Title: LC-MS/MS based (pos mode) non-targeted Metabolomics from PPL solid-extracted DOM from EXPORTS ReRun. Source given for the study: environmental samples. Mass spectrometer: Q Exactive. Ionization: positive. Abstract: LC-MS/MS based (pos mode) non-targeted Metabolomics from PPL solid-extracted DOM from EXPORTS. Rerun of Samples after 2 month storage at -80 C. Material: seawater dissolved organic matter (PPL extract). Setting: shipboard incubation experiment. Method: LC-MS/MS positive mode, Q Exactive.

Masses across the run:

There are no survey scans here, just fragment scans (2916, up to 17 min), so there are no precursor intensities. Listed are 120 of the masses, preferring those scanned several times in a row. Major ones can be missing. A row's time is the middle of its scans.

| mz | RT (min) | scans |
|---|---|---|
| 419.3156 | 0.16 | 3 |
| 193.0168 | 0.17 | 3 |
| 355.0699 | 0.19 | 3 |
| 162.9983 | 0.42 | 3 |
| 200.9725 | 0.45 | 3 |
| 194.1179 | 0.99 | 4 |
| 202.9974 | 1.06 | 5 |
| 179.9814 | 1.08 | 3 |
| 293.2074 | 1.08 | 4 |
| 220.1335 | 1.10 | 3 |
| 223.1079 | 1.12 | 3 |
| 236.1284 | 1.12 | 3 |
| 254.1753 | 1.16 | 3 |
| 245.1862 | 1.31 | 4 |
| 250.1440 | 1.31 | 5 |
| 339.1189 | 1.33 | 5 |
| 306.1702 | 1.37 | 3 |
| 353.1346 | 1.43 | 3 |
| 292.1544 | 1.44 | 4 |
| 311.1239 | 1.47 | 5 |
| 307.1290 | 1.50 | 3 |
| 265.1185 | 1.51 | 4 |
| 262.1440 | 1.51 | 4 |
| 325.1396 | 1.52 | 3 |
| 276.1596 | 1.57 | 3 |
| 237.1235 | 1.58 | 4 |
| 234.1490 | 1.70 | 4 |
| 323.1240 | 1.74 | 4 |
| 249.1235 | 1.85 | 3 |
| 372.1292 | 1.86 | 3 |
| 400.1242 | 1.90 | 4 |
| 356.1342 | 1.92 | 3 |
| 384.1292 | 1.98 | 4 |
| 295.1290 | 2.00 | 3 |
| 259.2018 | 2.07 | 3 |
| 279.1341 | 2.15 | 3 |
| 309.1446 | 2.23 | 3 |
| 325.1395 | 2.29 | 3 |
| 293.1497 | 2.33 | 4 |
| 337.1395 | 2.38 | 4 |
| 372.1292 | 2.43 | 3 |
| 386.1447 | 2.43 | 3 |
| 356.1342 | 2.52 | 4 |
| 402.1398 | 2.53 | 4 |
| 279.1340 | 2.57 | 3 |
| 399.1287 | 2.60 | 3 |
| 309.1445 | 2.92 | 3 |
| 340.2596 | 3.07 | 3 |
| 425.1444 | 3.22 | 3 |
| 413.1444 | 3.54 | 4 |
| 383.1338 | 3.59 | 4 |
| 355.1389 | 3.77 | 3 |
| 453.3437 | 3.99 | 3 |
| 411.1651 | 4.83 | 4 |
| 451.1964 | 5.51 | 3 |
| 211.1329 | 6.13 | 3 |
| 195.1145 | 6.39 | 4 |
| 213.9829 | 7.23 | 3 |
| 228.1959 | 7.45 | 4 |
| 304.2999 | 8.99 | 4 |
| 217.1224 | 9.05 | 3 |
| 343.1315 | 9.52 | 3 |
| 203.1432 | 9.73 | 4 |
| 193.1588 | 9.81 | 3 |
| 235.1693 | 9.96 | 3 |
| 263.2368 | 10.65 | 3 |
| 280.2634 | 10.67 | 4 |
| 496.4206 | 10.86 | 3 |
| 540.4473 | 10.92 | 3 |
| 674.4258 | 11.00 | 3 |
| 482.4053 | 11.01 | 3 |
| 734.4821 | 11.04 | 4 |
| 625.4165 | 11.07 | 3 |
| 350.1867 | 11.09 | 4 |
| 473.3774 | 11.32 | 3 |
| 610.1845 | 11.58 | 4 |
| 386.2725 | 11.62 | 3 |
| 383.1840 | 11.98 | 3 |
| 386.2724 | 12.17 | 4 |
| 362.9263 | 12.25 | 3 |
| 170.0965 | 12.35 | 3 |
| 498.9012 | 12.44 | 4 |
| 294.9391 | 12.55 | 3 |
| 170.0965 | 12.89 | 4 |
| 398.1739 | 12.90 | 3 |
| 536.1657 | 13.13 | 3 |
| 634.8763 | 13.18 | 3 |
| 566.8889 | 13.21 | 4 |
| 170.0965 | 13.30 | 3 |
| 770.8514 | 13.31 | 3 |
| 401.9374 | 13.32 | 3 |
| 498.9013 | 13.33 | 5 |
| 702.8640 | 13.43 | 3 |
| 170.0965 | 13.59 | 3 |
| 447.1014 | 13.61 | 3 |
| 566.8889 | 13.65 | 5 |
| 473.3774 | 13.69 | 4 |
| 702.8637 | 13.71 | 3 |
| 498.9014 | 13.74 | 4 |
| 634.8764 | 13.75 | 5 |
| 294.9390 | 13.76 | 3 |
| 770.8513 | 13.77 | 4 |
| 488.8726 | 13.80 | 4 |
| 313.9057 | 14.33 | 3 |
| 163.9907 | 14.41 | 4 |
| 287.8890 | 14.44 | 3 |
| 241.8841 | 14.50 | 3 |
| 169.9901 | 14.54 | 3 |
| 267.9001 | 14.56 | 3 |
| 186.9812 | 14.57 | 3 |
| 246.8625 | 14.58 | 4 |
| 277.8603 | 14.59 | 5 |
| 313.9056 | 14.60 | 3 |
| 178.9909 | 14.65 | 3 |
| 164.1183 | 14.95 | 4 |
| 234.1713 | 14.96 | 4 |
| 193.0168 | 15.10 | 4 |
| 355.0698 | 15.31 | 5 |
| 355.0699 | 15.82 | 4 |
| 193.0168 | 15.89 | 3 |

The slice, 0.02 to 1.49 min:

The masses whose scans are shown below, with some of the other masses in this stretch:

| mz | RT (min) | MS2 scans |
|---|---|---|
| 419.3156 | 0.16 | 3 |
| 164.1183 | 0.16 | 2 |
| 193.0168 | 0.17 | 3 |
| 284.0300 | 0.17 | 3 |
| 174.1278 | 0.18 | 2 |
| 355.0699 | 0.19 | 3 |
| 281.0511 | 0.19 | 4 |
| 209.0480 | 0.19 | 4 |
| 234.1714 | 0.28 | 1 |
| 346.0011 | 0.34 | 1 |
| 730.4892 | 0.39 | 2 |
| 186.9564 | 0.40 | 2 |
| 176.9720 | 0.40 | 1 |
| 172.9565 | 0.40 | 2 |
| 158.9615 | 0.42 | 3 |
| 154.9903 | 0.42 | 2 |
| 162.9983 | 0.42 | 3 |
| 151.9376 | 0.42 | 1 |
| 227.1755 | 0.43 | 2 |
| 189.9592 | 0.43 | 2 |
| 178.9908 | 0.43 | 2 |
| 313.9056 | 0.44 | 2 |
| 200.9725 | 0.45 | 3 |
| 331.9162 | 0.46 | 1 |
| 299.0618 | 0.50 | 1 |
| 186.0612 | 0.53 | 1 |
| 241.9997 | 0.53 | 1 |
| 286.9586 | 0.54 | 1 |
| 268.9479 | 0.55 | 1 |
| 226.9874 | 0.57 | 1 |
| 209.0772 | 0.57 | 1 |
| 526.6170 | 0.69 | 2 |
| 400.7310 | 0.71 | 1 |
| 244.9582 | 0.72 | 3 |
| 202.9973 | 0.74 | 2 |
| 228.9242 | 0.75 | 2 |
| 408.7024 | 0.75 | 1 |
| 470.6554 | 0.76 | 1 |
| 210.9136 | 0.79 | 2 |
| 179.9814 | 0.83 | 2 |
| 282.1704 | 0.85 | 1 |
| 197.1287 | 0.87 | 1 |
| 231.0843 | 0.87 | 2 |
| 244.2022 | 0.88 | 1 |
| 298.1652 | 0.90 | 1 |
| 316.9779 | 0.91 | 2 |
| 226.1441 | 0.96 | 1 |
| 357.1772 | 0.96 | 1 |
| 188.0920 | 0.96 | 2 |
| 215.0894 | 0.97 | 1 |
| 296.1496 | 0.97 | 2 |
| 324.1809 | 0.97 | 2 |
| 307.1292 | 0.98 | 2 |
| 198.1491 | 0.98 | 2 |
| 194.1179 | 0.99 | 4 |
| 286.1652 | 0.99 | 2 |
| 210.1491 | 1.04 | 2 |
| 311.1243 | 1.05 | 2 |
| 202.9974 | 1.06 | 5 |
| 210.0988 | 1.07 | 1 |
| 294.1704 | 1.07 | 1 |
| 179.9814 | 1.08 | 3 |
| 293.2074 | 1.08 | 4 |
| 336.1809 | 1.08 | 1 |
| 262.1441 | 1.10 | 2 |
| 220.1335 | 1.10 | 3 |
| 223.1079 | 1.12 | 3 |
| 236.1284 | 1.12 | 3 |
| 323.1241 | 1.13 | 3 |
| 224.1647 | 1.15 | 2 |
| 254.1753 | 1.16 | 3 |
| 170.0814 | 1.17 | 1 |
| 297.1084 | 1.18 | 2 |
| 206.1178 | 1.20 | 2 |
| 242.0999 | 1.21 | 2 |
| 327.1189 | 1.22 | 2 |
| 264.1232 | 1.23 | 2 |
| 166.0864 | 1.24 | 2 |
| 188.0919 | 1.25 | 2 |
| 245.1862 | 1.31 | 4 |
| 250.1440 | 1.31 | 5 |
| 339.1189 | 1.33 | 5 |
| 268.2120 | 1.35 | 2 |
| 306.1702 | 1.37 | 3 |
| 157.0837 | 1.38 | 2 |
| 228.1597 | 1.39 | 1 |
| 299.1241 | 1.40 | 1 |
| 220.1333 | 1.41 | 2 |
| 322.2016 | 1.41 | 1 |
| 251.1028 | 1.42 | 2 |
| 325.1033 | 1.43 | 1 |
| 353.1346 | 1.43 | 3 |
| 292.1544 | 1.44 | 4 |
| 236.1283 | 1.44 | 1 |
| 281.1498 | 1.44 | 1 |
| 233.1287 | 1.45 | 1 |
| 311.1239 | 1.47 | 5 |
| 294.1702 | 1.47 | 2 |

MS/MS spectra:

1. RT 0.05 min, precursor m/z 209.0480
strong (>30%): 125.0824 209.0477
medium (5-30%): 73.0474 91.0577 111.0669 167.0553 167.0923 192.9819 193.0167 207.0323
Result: Reads as siloxane background ion. This scan alone may not settle the call.

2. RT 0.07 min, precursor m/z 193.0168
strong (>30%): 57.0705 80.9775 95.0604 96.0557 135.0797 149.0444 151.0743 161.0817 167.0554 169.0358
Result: Likely magnesium adduct ion: MgC8H9O2S+. This scan alone may not settle the call.

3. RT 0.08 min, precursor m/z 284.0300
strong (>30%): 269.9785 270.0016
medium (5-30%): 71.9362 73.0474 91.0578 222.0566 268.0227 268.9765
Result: Reads as inorganic or metal-containing ion. This scan alone may not settle the call.

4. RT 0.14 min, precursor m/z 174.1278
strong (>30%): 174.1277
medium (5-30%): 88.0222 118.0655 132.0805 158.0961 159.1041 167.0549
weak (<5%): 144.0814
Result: Composition C12H16N+; not identified further.
Peak assignments: 174.1277 C12H16N+ (precursor); 159.1041 C11H13N+•; 158.0961 C11H12N+ (loss of CH4); 144.0814 C10H10N+ (loss of C2H6); 132.0805 C9H10N+ (loss of C3H6); 118.0655 C8H8N+ (loss of C4H8)

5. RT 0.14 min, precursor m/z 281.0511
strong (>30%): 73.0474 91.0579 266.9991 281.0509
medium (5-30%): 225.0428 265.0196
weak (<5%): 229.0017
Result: Reads as siloxane background ion.

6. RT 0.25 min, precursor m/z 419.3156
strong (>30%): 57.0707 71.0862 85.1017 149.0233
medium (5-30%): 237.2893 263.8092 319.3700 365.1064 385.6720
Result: C26H43O4+; most likely C26H42O4 as [M+H]+. No structure assigned.
Peak assignments: 149.0233 C8H5O3+; 85.1017 C6H13+; 71.0862 C5H11+; 57.0707 C4H9+

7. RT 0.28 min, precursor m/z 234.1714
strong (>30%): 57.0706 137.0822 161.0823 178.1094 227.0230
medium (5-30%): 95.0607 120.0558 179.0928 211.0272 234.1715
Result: C12H20N5+; most likely C12H19N5 as [M+H]+. No structure assigned.
Peak assignments: 234.1715 C12H20N5+ (precursor); 178.1094 C8H12N5+ (loss of C4H8); 161.0823 C8H9N4+ (loss of C4H11N); 137.0822 C6H9N4+ (loss of C6H11N); 120.0558 C6H6N3+ (loss of C6H14N2); 95.0607 C5H7N2+ (loss of C7H13N3); 57.0706 C4H9+ (loss of C8H11N5)

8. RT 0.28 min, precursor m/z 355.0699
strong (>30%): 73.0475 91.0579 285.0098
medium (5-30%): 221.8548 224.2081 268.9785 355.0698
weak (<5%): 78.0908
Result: Reads as siloxane background ion.

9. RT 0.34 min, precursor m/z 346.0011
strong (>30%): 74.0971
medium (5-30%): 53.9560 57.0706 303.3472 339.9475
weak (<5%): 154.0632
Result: Reads as inorganic or metal-containing ion. This scan alone may not settle the call.

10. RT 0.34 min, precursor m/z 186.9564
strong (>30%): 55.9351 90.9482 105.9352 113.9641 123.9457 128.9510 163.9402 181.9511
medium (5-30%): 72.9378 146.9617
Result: Reads as inorganic or metal-containing ion.

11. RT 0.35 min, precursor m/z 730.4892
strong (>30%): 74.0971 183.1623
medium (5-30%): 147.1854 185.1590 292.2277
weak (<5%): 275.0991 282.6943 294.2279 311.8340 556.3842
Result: Formula candidates: C42H68NO9+, score 0.52. If right, neutral C42H67NO9, [M+H]+. Assuming C42H68NO9+: assigned product ions: 292.2277 C18H30NO2+, 74.0971 C4H12N+.

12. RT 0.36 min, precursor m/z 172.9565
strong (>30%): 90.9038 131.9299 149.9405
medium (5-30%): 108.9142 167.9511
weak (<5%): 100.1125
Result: Reads as inorganic or metal-containing ion.

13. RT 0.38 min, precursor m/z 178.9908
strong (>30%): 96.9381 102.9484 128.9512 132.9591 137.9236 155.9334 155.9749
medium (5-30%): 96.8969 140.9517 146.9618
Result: Reads as inorganic or metal-containing ion.

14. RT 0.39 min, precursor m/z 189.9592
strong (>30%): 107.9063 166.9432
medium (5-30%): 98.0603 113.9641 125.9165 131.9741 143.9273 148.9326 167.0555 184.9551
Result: Reads as inorganic or metal-containing ion.

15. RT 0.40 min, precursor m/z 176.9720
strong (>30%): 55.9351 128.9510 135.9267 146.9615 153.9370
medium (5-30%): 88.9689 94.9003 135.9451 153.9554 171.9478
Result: Reads as inorganic or metal-containing ion.

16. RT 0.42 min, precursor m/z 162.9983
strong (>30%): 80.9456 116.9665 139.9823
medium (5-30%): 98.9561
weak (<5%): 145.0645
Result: Reads as inorganic or metal-containing ion.

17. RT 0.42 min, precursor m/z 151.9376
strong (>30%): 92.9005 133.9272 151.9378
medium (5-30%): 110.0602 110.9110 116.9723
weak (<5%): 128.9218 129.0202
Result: Reads as inorganic or metal-containing ion.

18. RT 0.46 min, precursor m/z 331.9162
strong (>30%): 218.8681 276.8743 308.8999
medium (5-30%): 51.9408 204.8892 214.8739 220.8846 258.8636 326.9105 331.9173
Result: Reads as inorganic or metal-containing ion.

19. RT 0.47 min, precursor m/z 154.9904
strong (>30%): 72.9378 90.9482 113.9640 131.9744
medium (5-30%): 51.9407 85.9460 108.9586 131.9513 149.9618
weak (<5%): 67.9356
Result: Reads as inorganic or metal-containing ion.

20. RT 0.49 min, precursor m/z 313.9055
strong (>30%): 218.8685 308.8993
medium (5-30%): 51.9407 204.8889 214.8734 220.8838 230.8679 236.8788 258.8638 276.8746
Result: Reads as inorganic or metal-containing ion.

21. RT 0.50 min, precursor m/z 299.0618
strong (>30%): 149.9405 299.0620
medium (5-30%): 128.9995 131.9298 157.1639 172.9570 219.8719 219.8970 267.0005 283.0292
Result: Reads as inorganic or metal-containing ion.

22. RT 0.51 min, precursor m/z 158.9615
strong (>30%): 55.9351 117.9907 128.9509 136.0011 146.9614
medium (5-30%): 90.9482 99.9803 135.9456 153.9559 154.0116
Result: Reads as salt cluster ion.

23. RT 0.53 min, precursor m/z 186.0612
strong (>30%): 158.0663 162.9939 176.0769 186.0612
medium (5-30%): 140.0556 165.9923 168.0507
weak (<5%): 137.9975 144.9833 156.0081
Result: Losses from the precursor: CO to 158.0663, CH2O2 to 140.0556.

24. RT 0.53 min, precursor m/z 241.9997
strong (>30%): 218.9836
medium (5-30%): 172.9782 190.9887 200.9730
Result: Reads as inorganic or metal-containing ion.

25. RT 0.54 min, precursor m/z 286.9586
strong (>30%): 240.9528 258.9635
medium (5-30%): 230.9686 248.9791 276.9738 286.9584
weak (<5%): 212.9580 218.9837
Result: Reads as inorganic or metal-containing ion.

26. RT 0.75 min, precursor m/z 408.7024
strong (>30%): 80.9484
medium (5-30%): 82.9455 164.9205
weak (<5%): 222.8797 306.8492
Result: Reads as inorganic or metal-containing ion.

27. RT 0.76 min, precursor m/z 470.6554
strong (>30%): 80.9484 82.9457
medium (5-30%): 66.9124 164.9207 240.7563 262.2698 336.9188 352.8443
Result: Reads as inorganic or metal-containing ion.

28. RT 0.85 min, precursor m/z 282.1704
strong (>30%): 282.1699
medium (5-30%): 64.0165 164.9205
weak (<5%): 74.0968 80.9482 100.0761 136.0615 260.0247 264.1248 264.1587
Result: Composition C15H24NO4+; not identified further.
Peak assignments: 282.1699 C15H24NO4+ (precursor); 136.0615 C4H10NO4+ (loss of C11H14); 100.0761 C5H10NO+ (loss of C10H14O3); 74.0968 C4H12N+

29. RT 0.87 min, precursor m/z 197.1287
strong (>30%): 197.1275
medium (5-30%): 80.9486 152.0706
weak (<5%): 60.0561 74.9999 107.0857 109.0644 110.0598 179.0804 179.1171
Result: Losses from the precursor: C2H7N to 152.0706. Small ions: 152.0706 C8H10NO2+, 107.0857 C8H11+.

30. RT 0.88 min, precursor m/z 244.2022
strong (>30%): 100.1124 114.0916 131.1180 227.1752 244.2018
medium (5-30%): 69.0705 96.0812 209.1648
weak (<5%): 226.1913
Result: Composition C12H26N3O2+; not identified further.
Peak assignments: 244.2018 C12H26N3O2+ (precursor); 227.1752 C12H23N2O2+ (loss of NH3); 209.1648 C12H21N2O+ (loss of H2O + NH3); 131.1180 C6H15N2O+ (loss of C6H11NO); 114.0916 C6H12NO+ (loss of C6H14N2O); 100.1124 C6H14N+ (loss of C6H12N2O2); 96.0812 C6H10N+ (loss of C6H16N2O2); 69.0705 C5H9+ (loss of C7H17N3O2)

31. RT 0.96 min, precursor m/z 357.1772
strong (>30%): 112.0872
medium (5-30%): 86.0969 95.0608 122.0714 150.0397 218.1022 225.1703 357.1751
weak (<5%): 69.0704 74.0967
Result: C15H25N4O6+; most likely C15H24N4O6 as [M+H]+. No structure assigned.
Candidates for C15H24N4O6 [M+H]+, with the chance of each: CCC(C)C(NC(=O)C(O)C(O)C(=O)O)C(=O)NCCc1cnc[nH]1 (in silico): 0.15; other: 0.85
Peak assignments: 357.1751 C15H25N4O6+ (precursor); 218.1022 C9H16NO5+ (loss of C6H9N3O); 150.0397 C4H8NO5+; 122.0714 C6H8N3+; 112.0872 C5H10N3+; 95.0608 C5H7N2+; 86.0969 C5H12N+; 74.0967 C4H12N+

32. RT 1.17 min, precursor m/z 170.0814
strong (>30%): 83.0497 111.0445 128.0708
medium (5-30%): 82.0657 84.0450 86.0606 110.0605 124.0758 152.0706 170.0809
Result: Level 3: related to the [M+H]+ ion of 2-Acetamidophenol, CC(=O)Nc1ccccc1O, with +H2O (+18.0106 Da). Ion formula C8H12NO3+. The formula is firmer than the structure.
Peak assignments: 170.0809 C8H12NO3+ (precursor); 152.0706 C8H10NO2+ (loss of H2O); 128.0708 C6H10NO2+ (loss of C2H2O); 111.0445 C6H7O2+ (loss of C2H5NO); 110.0605 C6H8NO+ (loss of C2H4O2); 83.0497 C5H7O+ (loss of C3H5NO2); 82.0657 C5H8N+ (loss of C3H4O3)

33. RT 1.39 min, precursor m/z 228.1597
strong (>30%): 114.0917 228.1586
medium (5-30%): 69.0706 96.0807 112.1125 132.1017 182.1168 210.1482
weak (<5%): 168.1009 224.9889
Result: Formula candidates: C12H22NO3+, score 0.90. If right, neutral C12H21NO3, [M+H]+. Assuming C12H22NO3+: fragments: 132.1017 C6H14NO2+, 114.0917 C6H12NO+, 112.1125 C7H14N+, 96.0807 C6H10N+, 69.0706 C5H9+.

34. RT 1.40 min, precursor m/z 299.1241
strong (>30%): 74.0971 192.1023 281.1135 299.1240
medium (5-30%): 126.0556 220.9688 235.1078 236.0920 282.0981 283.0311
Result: Ion formula probably C13H19N2O6+.
Peak assignments: 299.1240 C13H19N2O6+ (precursor); 282.0981 C13H16NO6+ (loss of NH3); 281.1135 C13H17N2O5+ (loss of H2O); 236.0920 C12H14NO4+ (loss of CH5NO2); 235.1078 C12H15N2O3+ (loss of CH2O2 + H2O); 192.1023 C11H14NO2+ (loss of C2H5NO4); 126.0556 C6H8NO2+ (loss of C7H11NO4); 74.0971 C4H12N+

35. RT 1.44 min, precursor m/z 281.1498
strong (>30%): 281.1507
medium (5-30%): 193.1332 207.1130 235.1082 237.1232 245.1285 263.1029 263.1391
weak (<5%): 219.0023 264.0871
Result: Composition C14H21N2O4+; not identified further.
Peak assignments: 281.1507 C14H21N2O4+ (precursor); 263.1391 C14H19N2O3+ (loss of H2O); 245.1285 C14H17N2O2+ (loss of 2 H2O); 237.1232 C12H17N2O3+ (loss of C2H4O); 235.1082 C12H15N2O3+ (loss of C2H6O); 207.1130 C11H15N2O2+ (loss of C3H6O2); 193.1332 C11H17N2O+ (loss of C3H4O3)

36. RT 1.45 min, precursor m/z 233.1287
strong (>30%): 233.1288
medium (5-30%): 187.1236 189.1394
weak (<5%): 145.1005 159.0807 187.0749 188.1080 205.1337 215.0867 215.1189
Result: Composition C13H17N2O2+; not identified further.
Peak assignments: 233.1288 C13H17N2O2+ (precursor); 215.1189 C13H15N2O+ (loss of H2O); 205.1337 C12H17N2O+ (loss of CO); 189.1394 C12H17N2+ (loss of CO2); 188.1080 C12H14NO+ (loss of CH3NO); 187.1236 C12H15N2+ (loss of CH2O2); 159.0807 C11H11O+ (loss of C2H6N2O)

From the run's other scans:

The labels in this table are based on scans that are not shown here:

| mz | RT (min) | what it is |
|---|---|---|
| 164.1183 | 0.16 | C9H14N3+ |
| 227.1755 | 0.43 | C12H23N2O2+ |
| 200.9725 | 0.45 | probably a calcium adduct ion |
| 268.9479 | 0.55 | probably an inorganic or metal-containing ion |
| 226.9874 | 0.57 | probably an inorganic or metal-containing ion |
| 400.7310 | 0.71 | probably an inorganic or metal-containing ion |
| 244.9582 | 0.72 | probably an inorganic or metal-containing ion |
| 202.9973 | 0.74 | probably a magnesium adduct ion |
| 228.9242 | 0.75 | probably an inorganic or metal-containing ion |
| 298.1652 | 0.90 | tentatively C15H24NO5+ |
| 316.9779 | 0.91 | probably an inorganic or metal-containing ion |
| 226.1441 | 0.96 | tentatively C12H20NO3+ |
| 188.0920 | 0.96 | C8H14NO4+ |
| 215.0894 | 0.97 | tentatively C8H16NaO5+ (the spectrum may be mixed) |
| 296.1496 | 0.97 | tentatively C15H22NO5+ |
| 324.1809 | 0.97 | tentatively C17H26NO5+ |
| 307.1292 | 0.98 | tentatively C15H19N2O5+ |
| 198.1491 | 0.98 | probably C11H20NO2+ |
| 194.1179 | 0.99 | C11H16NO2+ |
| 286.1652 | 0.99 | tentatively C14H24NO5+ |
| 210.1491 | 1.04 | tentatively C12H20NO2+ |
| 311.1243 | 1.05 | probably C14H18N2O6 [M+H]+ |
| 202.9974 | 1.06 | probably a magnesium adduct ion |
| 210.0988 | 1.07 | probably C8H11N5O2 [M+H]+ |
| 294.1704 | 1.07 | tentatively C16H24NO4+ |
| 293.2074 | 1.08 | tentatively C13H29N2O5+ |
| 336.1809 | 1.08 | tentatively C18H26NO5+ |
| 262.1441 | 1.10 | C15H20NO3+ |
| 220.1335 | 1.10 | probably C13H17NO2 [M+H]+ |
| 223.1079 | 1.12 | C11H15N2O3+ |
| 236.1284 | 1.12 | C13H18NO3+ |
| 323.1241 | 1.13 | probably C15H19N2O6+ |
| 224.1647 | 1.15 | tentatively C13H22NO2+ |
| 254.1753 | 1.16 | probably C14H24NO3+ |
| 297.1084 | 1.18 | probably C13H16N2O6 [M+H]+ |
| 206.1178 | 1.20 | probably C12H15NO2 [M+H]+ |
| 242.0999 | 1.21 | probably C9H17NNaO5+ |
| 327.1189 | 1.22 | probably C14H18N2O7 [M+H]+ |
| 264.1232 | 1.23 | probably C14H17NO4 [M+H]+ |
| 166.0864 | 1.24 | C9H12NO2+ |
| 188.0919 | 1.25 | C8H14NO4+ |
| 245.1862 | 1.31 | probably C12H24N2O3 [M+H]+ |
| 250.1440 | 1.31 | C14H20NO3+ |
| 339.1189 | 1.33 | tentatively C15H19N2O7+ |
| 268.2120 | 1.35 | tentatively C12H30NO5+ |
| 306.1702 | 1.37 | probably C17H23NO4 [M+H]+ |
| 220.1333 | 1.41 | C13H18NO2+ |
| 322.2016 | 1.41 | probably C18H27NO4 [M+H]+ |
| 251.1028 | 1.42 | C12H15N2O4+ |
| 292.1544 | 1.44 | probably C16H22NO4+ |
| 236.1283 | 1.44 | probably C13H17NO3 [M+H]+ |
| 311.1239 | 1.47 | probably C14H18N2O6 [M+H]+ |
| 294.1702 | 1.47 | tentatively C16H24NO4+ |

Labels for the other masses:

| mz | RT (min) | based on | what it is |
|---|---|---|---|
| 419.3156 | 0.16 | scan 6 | probably C26H42O4 [M+H]+ |
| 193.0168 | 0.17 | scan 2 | probably a magnesium adduct ion |
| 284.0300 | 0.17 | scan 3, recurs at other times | probably an inorganic or metal-containing ion (perhaps background, or a peak's tail) |
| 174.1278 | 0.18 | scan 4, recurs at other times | C12H16N+ (perhaps background, or a peak's tail) |
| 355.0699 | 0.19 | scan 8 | probably a siloxane background ion |
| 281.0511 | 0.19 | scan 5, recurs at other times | probably a siloxane background ion (perhaps background, or a peak's tail) |
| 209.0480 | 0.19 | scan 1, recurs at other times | probably a siloxane background ion (perhaps background, or a peak's tail) |
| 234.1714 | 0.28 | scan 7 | probably C12H19N5 [M+H]+ |
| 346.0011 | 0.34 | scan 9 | probably an inorganic or metal-containing ion |
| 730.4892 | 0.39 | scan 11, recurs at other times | unknown (perhaps background, or a peak's tail) |
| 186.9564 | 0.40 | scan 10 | probably an inorganic or metal-containing ion |
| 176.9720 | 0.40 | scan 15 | probably an inorganic or metal-containing ion |
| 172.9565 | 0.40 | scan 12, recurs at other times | probably an inorganic or metal-containing ion (perhaps background, or a peak's tail) |
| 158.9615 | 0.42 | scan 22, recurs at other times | probably a salt cluster ion (perhaps background, or a peak's tail) |
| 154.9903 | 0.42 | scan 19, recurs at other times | probably an inorganic or metal-containing ion (perhaps background, or a peak's tail) |
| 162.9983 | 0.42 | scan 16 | probably an inorganic or metal-containing ion |
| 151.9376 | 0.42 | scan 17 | probably an inorganic or metal-containing ion |
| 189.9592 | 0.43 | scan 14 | probably an inorganic or metal-containing ion |
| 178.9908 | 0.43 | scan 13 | probably an inorganic or metal-containing ion |
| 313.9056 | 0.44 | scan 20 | probably an inorganic or metal-containing ion |
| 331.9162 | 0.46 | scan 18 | probably an inorganic or metal-containing ion |
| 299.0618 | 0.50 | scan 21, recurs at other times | probably an inorganic or metal-containing ion (perhaps background, or a peak's tail) |
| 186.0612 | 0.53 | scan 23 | unknown |
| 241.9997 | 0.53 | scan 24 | probably an inorganic or metal-containing ion |
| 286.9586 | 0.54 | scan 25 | probably an inorganic or metal-containing ion |
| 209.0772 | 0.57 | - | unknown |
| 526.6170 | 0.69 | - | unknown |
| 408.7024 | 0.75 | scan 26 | probably an inorganic or metal-containing ion |
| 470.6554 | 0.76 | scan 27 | probably an inorganic or metal-containing ion |
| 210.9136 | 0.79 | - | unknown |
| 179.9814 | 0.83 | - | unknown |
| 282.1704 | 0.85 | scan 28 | C15H24NO4+ |
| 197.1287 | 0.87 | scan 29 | unknown |
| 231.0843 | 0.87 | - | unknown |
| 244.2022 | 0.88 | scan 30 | C12H26N3O2+ |
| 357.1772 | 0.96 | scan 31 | probably C15H24N4O6 [M+H]+ |
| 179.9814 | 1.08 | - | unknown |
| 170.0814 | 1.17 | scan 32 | C8H12NO3+ |
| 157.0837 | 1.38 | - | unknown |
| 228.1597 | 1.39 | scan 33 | unknown |
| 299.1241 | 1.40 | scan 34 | tentatively C13H19N2O6+ |
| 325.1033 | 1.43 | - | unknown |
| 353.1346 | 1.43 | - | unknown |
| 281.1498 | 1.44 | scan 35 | C14H21N2O4+ |
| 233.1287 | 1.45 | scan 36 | C13H17N2O2+ |